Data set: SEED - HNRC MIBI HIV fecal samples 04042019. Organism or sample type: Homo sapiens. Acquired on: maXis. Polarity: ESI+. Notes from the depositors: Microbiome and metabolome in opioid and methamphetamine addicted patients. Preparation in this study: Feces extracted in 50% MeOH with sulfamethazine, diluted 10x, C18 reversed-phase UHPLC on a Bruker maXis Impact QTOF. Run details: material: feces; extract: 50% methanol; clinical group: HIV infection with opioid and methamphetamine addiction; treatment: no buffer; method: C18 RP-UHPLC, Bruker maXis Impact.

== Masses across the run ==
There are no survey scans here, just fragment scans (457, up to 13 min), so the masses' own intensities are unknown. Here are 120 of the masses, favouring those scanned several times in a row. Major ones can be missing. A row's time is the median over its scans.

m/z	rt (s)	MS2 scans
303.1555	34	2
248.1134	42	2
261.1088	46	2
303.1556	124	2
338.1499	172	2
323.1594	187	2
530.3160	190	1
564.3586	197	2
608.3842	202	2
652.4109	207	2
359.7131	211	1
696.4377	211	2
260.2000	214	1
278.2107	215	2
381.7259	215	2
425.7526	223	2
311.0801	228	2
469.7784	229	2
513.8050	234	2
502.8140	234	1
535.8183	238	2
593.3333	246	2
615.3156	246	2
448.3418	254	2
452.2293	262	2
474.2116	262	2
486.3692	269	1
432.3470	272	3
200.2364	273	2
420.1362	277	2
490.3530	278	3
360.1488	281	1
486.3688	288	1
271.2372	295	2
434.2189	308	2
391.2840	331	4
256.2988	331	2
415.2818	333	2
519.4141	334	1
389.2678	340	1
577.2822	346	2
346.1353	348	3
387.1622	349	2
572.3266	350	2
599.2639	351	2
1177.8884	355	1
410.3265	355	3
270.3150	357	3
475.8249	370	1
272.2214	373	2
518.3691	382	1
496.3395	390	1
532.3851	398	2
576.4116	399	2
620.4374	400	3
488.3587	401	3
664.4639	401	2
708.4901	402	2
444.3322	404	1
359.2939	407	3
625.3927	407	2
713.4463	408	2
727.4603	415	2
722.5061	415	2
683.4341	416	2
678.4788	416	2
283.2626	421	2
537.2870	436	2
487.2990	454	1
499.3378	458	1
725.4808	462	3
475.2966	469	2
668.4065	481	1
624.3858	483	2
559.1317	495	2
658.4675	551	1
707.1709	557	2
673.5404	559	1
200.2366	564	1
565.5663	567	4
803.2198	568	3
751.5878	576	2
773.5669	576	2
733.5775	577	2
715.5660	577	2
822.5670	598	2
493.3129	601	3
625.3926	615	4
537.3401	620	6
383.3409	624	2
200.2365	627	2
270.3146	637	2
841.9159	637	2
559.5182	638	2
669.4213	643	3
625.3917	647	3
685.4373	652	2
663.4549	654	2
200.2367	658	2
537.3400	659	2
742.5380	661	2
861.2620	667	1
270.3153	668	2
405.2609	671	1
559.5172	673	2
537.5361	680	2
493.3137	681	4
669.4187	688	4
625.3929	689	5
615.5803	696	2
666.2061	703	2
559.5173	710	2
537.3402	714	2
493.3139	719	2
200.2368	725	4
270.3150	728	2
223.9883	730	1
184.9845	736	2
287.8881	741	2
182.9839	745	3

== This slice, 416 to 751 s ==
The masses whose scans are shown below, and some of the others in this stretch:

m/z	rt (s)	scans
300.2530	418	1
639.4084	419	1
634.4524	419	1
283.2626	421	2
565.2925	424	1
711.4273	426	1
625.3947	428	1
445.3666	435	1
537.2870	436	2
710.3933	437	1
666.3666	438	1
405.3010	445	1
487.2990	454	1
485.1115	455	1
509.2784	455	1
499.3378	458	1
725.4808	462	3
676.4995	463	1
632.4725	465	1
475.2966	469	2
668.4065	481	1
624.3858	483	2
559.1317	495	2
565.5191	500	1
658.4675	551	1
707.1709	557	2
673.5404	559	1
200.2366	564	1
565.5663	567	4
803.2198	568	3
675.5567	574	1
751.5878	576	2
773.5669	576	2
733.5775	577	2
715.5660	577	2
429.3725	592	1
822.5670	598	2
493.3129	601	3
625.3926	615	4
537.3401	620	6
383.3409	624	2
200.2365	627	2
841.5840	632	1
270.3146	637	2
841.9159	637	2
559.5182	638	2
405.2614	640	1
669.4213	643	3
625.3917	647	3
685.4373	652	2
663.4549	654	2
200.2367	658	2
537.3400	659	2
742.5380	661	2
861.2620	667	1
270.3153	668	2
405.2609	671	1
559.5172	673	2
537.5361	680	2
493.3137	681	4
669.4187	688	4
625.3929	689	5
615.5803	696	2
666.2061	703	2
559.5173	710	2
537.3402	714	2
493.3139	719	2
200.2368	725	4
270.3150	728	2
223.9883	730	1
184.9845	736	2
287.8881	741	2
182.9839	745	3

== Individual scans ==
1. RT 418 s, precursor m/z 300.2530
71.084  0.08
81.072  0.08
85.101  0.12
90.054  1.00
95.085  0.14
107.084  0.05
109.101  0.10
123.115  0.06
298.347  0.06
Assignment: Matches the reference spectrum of Ala-C14:0. Formula C17H33NO3, ion [M+H]+, structure O=C(CCCCCCCCCCCCC)NC(C)C(=O)O. Branching and double-bond position are not determined by this spectrum.
Peak assignments: 85.101: C6H13+; 90.054: C3H8NO2+; 95.085: C7H11+; 109.101: C8H13+

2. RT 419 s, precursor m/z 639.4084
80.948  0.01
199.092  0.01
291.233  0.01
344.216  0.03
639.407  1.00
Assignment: Tentatively Nonoxynol-9, CCCCCCCCCc1ccc(OCCOCCOCCOCCOCCOCCOCCOCCOCCO)cc1 (C33H60O10, [M+Na]+). This ion alone may not settle the call.

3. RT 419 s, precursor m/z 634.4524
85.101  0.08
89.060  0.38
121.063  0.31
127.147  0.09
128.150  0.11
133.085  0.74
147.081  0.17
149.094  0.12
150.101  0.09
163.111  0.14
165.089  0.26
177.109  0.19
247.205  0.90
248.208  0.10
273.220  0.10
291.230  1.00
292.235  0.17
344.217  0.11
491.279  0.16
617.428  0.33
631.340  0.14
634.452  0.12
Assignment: Comes out with scan 2, and together they fit one molecule, C33H60O10, as [M+Na]+ there and [M+NH4]+ here. Tentatively Nonoxynol-9, CCCCCCCCCc1ccc(OCCOCCOCCOCCOCCOCCOCCOCCOCCO)cc1 (C33H60O10, [M+NH4]+).
Candidates for C33H60O10 [M+NH4]+, with the chance of each: 53% Nonoxynol-9, CCCCCCCCCc1ccc(OCCOCCOCCOCCOCCOCCOCCOCCOCCO)cc1; 7% CCC(C)CCC(CC)c1ccc(OCCOCCOCCOCCOCCOCCOCCOCCOCCO)cc1; 6% CCC(C)CC(C)(CC)c1ccc(OCCOCCOCCOCCOCCOCCOCCOCCOCCO)cc1; 5% CCCCCCC(C)(C)c1ccc(OCCOCCOCCOCCOCCOCCOCCOCCOCCO)cc1; 29% something else
Peak assignments: 85.101: C6H13+; 89.060: C4H9O2+; 127.147: C9H19+; 133.085: C6H13O3+; 163.111: C11H15O+; 165.089: C10H13O2+; 247.205: C17H27O+; 273.220: C19H29O+; 291.230: C19H31O2+; 634.452: precursor

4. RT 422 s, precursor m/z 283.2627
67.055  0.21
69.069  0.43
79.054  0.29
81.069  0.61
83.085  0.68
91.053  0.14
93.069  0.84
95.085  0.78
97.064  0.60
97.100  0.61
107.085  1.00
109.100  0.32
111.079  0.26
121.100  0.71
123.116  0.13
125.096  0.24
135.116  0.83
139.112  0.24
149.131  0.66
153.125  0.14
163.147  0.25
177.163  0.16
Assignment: C18H35O2+; most likely C18H34O2 as [M+H]+. No structure assigned.
Peak assignments: 67.055: C5H7+; 69.069: C5H9+; 79.054: C6H7+; 81.069: C6H9+; 83.085: C6H11+; 91.053: C7H7+; 93.069: C7H9+; 95.085: C7H11+; 97.064: C6H9O+; 97.100: C7H13+; 107.085: C8H11+; 109.100: C8H13+; 111.079: C7H11O+; 121.100: C9H13+; 123.116: C9H15+; 125.096: C8H13O+; 135.116: C10H15+; 139.112: C9H15O+; 149.131: C11H17+

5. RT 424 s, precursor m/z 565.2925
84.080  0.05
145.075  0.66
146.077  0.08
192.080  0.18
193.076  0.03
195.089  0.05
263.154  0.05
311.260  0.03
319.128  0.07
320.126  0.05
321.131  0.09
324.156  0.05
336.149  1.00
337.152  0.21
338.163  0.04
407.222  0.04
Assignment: Small ions: 145.075 C9H9N2+, 84.080 C5H10N+. No formula scored well. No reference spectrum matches.

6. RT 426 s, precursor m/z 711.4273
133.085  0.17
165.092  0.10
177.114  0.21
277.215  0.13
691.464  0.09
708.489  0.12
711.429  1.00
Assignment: Ion formula probably C36H64NaO12+. This ion alone may not settle the call.

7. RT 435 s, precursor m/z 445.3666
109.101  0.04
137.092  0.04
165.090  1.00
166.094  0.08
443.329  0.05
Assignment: C29H49O3+; most likely C29H48O3 as [M+H]+. No structure assigned. Likely class: Prenol lipids.
Candidates for C29H48O3 [M+H]+, with the chance of each: 9% Cc1c(C)c2c(c(C)c1O)CCC(C)(CCCC(C)CCCC(C)CCCC(C)C=O)O2 (in silico); 4% Cc1c(C)c2c(c(C)c1O)CCC(C)(CCCC(C)CCCC(C)CCCC1(C)CO1)O2 (in silico); 3% Cc1c(C)c2c(c(C)c1O)CC(=O)C(C)(CCCC(C)CCCC(C)CCCC(C)C)O2; 84% something else
Peak assignments: 109.101: C8H13+; 165.090: C10H13O2+

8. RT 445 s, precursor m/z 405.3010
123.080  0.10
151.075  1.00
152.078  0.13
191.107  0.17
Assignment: Tentatively 11'-Carboxy-gamma-chromanol, Cc1c(O)cc2c(c1C)OC(C)(CCCC(C)CCCC(C)CCC(=O)O)CC2 or a related isomer (C25H40O4, [M+H]+).
Peak assignments: 123.080: C8H11O+; 151.075: C9H11O2+

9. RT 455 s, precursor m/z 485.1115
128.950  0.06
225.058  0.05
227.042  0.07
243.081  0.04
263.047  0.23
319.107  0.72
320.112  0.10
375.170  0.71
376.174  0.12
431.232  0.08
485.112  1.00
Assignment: The ion is C23H21F3N2NaO3S+. This ion alone may not settle the call.
Peak assignments: 225.058: C11H13O3S+; 485.112: precursor

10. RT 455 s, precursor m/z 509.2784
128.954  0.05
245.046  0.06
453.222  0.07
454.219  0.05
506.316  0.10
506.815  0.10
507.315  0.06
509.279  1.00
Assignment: Ion formula probably C29H43NaO4P+. This ion alone may not settle the call.

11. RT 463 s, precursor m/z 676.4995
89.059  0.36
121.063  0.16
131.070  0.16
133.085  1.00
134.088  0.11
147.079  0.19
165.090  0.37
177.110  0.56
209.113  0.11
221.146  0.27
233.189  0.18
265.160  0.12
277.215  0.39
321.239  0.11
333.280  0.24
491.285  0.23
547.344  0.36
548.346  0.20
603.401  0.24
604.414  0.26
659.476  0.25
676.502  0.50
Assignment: C36H70NO10+; most likely C36H66O10 as [M+NH4]+. No structure assigned.
Peak assignments: 121.063: C8H9O+; 131.070: C6H11O3+; 147.079: C10H11O+; 165.090: C10H13O2+; 233.189: C16H25O+; 277.215: C18H29O2+; 321.239: C20H33O3+; 547.344: C28H51O10+; 676.502: precursor

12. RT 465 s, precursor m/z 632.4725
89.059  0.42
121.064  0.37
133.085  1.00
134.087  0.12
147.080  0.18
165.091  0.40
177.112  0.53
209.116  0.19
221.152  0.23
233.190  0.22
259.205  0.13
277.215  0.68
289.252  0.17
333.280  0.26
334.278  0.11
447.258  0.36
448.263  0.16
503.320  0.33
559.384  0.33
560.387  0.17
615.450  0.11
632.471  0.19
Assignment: C34H66NO9+; most likely C34H62O9 as [M+NH4]+. No structure assigned. Likely class: Benzene and substituted derivatives.
Peak assignments: 121.064: C8H9O+; 147.080: C10H11O+; 165.091: C10H13O2+; 209.116: C12H17O3+; 221.152: C14H21O2+; 259.205: C18H27O+; 277.215: C18H29O2+; 289.252: C20H33O+; 447.258: C22H39O9+; 503.320: C26H47O9+; 632.471: precursor

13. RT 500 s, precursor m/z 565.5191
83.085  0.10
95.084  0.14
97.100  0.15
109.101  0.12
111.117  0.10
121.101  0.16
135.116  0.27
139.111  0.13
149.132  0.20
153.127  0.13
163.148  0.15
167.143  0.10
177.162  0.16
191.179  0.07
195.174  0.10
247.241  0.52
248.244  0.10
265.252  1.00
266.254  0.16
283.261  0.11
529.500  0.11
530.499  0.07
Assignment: The ion is C36H69O4+.
Peak assignments: 83.085: C6H11+; 95.084: C7H11+; 97.100: C7H13+; 109.101: C8H13+; 111.117: C8H15+; 121.101: C9H13+; 135.116: C10H15+; 139.111: C9H15O+; 149.132: C11H17+; 153.127: C10H17O+; 163.148: C12H19+; 167.143: C11H19O+; 177.162: C13H21+; 191.179: C14H23+; 247.241: C18H31+; 265.252: C18H33O+; 283.261: C18H35O2+

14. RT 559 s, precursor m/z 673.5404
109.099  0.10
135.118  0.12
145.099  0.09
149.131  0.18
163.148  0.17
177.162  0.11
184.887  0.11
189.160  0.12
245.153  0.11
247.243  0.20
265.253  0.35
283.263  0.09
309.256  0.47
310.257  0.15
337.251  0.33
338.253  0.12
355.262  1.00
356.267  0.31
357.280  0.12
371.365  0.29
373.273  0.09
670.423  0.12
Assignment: The ion is C42H73O6+.
Peak assignments: 149.131: C11H17+; 163.148: C12H19+; 245.153: C16H21O2+; 283.263: C18H35O2+; 309.256: C23H33+; 337.251: C24H33O+; 355.262: C24H35O2+; 371.365: C27H47+; 373.273: C24H37O3+

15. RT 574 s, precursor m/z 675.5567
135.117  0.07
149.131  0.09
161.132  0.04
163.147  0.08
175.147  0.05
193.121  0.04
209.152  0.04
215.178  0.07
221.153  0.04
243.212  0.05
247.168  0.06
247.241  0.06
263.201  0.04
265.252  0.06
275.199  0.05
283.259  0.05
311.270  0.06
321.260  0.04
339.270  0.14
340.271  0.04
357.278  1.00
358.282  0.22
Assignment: The ion is C42H75O6+.
Peak assignments: 135.117: C10H15+; 149.131: C11H17+; 161.132: C12H17+; 163.147: C12H19+; 175.147: C13H19+; 193.121: C12H17O2+; 215.178: C16H23+; 247.168: C16H23O2+; 247.241: C18H31+; 265.252: C18H33O+; 275.199: C18H27O2+; 311.270: C23H35+; 357.278: C24H37O2+

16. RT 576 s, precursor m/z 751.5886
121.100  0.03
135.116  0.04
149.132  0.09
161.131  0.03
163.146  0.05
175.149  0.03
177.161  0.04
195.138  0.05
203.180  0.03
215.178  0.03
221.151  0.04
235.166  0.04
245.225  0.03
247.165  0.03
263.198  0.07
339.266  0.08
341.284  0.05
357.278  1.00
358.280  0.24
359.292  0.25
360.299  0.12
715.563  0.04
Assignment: C48H79O6+; most likely C48H78O6 as [M+H]+. No structure assigned.
Candidates for C48H78O6 [M+H]+, with the chance of each: 12% CC(CCC(=O)O)C1CCC2C3CCC4CC(OC(=O)CCC(C)C5CCC6C7CC(O)C8CC(O)CCC8(C)C7CCC56C)CCC4(C)C3CCC12C; 9% CC(CCC(=O)OC1CCC2(C)C(CCC3C2CC(O)C2(C)C(C(C)CCC(=O)O)CCC32)C1)C1CCC2C3CCC4CC(O)CCC4(C)C3CCC12C; 8% CC(CCC(=O)O)C1CCC2C3CCC4CC(OC(=O)CCC(C)C5CCC6C7CCC8CC(O)CCC8(C)C7CC(O)C56C)CCC4(C)C3CCC12C; 6% CC(CCC(=O)OC1CCC2(C)C(C1)CC(O)C1C2CCC2(C)C(C(C)CCC(=O)O)CCC12)C1CCC2C3CCC4CC(O)CCC4(C)C3CCC12C (in silico); 5% CC(CCC(=O)O)C1CCC2C3CCC4CC(OC(=O)CCC(C)C5CCC6C7C(O)CC8CC(O)CCC8(C)C7CCC56C)CCC4(C)C3CCC12C; 60% something else
Peak assignments: 135.116: C10H15+; 149.132: C11H17+; 263.198: C17H27O2+; 339.266: C24H35O+; 357.278: C24H37O2+; 359.292: C24H39O2+; 360.299: C24H40O2+•; 715.563: C48H75O4+ loss of 2 H2O

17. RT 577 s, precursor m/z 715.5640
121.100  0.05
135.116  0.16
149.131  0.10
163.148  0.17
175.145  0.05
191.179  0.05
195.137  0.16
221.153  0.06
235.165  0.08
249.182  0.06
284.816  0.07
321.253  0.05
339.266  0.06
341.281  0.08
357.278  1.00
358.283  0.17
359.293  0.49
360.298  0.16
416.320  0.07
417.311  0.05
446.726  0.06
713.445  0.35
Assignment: Elutes with scan 16, and the two masses fit one molecule, C48H78O6, as [M+H]+ there and [M+H-2H2O]+ here. Going by this scan only: Small ions: 163.148 C12H19+, 149.131 C11H17+, 135.116 C10H15+, 121.100 C9H13+. No formula scored well. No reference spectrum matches.

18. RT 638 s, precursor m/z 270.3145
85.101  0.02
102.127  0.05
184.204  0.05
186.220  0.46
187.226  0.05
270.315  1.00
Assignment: The ion is C18H40N+.
Peak assignments: 85.101: C6H13+; 102.127: C6H16N+; 186.220: C12H28N+ loss of C6H12; 270.315: precursor

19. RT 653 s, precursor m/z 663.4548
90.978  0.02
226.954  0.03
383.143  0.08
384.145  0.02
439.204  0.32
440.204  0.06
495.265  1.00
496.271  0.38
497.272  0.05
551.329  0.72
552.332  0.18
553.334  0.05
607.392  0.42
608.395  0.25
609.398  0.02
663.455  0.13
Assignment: [M+H]+ of Tris(2,4-di-tert-butylphenyl)phosphate (C42H63O4P); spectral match. CC(C)(C)c1ccc(OP(=O)(Oc2ccc(C(C)(C)C)cc2C(C)(C)C)Oc2ccc(C(C)(C)C)cc2C(C)(C)C)c(C(C)(C)C)c1.
Peak assignments: 495.265: C30H40O4P+; 608.395: C38H57O4P+•; 663.455: precursor

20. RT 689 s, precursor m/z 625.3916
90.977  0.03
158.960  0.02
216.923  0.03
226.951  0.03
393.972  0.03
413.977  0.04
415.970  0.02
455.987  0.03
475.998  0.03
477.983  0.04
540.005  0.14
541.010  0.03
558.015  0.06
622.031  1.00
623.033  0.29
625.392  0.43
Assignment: The ion is C32H58NaO10+. This ion alone may not settle the call. Much of the strong signal is not assigned to this ion.

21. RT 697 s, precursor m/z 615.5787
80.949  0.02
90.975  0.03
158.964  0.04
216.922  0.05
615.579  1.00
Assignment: Likely inorganic or metal-containing ion.

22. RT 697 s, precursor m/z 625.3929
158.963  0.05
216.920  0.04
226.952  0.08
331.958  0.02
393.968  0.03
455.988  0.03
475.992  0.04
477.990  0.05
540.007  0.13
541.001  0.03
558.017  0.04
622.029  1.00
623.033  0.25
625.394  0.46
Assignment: Ion formula probably C32H58NaO10+. This ion alone may not settle the call. Much of the strong signal is not assigned to this ion.

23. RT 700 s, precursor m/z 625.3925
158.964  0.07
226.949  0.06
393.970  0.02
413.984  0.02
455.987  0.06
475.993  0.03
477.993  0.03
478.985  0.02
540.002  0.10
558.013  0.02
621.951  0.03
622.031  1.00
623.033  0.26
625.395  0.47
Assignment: The ion is C32H58NaO10+. This ion alone may not settle the call. Much of the strong signal is not assigned to this ion.

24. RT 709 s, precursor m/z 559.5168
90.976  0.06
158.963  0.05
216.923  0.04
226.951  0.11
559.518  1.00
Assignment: Likely inorganic or metal-containing ion.

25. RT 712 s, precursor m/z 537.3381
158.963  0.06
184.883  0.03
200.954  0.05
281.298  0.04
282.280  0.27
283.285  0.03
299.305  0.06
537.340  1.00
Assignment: Ion formula probably C30H49O8+. This scan alone may not settle the call.

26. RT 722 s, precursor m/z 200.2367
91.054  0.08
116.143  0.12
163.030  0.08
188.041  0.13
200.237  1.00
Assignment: The ion is C13H30N+.

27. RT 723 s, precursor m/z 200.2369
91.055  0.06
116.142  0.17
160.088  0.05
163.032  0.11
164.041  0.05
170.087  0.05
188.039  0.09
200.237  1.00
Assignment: Ion formula probably C13H30N+. This scan alone may not settle the call.

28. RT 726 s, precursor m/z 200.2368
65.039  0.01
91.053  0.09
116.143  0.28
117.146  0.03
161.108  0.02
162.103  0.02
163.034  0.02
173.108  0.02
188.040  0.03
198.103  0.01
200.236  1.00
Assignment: The ion is C13H30N+.
Peak assignments: 116.143: C7H18N+ loss of C6H12; 200.236: precursor

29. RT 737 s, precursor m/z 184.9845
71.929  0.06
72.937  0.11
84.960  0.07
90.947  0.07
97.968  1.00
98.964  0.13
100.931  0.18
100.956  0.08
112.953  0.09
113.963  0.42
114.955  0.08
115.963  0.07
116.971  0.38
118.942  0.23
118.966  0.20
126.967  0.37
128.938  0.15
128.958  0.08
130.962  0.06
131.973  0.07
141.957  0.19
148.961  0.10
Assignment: Likely inorganic or metal-containing ion.

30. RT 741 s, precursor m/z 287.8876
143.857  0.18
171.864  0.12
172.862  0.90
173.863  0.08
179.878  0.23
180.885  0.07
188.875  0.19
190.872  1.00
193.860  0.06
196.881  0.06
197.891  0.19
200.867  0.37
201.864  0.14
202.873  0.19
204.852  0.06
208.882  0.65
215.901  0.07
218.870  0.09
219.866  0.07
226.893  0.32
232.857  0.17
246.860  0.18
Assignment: Likely inorganic or metal-containing ion.

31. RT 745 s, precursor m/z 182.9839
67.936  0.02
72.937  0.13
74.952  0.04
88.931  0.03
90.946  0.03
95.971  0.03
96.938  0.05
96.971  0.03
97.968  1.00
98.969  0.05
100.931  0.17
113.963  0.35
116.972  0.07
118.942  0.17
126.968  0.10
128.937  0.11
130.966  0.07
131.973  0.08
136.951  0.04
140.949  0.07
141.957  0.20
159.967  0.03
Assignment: Likely inorganic or metal-containing ion.

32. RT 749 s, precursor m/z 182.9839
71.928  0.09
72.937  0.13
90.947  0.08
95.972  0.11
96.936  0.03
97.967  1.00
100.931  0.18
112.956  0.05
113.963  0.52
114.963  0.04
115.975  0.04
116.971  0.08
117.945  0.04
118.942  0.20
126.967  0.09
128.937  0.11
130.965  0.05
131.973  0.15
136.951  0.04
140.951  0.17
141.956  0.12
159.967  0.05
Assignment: Likely inorganic or metal-containing ion.

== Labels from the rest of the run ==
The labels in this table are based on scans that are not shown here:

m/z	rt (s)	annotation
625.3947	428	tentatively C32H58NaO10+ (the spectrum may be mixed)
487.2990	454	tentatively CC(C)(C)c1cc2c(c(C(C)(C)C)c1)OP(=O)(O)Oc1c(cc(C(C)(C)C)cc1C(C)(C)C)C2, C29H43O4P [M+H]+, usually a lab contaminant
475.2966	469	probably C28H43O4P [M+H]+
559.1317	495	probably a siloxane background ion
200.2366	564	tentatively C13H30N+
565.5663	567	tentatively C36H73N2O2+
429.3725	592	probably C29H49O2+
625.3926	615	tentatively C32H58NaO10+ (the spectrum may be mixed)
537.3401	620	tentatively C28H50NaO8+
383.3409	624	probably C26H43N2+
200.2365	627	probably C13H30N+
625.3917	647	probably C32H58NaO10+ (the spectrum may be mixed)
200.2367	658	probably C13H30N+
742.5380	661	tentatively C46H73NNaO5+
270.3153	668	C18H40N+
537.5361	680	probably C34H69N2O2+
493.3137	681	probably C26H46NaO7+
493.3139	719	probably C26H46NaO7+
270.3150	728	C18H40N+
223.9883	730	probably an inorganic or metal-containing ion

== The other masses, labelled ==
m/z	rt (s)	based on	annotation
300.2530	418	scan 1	putatively Ala-C14:0 or an isomer, C17H33NO3 [M+H]+
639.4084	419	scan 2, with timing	probably [M+Na]+ of the molecule that gives 634.4524 (tentatively Nonoxynol-9), usually a lab contaminant
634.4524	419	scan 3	tentatively Nonoxynol-9, C33H60O10 [M+NH4]+, usually a lab contaminant
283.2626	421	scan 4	probably C18H34O2 [M+H]+
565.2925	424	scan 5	no label
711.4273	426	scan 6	tentatively C36H64NaO12+
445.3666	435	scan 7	probably C29H48O3 [M+H]+
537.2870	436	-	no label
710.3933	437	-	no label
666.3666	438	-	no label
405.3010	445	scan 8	tentatively 11'-Carboxy-gamma-chromanol or an isomer, C25H40O4 [M+H]+
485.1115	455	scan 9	probably C23H21F3N2NaO3S+
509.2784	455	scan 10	tentatively C29H43NaO4P+
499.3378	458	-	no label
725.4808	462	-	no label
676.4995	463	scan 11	probably C36H66O10 [M+NH4]+
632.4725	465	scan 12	probably C34H62O9 [M+NH4]+
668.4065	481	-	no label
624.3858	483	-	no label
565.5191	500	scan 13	C36H69O4+
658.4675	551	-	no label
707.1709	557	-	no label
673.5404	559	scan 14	C42H73O6+
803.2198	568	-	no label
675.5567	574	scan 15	C42H75O6+
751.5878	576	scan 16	probably C48H78O6 [M+H]+
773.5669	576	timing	probably [M+Na]+ of the molecule that gives 751.5878 (C48H78O6)
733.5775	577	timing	probably [M+H-H2O]+ of the molecule that gives 751.5878 (C48H78O6)
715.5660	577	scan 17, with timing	probably [M+H-2H2O]+ of the molecule that gives 751.5878 (C48H78O6)
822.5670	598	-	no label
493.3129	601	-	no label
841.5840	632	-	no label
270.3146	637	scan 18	C18H40N+
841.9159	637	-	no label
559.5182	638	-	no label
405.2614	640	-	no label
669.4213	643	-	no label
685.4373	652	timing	probably [M+Na]+ of the molecule that gives 663.4549 (putatively Tris(2,4-di-tert-butylphenyl)phosphate), usually a lab contaminant
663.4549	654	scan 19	putatively Tris(2,4-di-tert-butylphenyl)phosphate, C42H63O4P [M+H]+, usually a lab contaminant
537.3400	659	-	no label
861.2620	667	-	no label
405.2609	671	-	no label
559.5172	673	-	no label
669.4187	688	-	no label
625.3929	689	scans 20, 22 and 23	probably C32H58NaO10+ (the spectrum may be mixed)
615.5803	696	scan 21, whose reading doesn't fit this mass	no label
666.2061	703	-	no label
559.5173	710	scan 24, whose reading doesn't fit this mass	no label
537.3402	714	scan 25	tentatively C30H49O8+
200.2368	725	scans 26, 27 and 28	probably C13H30N+
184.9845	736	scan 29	probably an inorganic or metal-containing ion
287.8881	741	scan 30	probably an inorganic or metal-containing ion
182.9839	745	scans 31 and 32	probably an inorganic or metal-containing ion

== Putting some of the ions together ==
- At 419 s, 2 masses probably come from one molecule, tentatively Nonoxynol-9 (C33H60O10), usually a lab contaminant: 634.4524 [M+NH4]+ and 639.4084 [M+Na]+.
- At 576 s, 4 masses probably come from one molecule, C48H78O6: 751.5878 [M+H]+, 773.5669 [M+Na]+, 733.5775 [M+H-H2O]+ and 715.5660 [M+H-2H2O]+.
- At 654 s, 2 masses probably come from one molecule, putatively Tris(2,4-di-tert-butylphenyl)phosphate (C42H63O4P), usually a lab contaminant: 663.4549 [M+H]+ and 685.4373 [M+Na]+.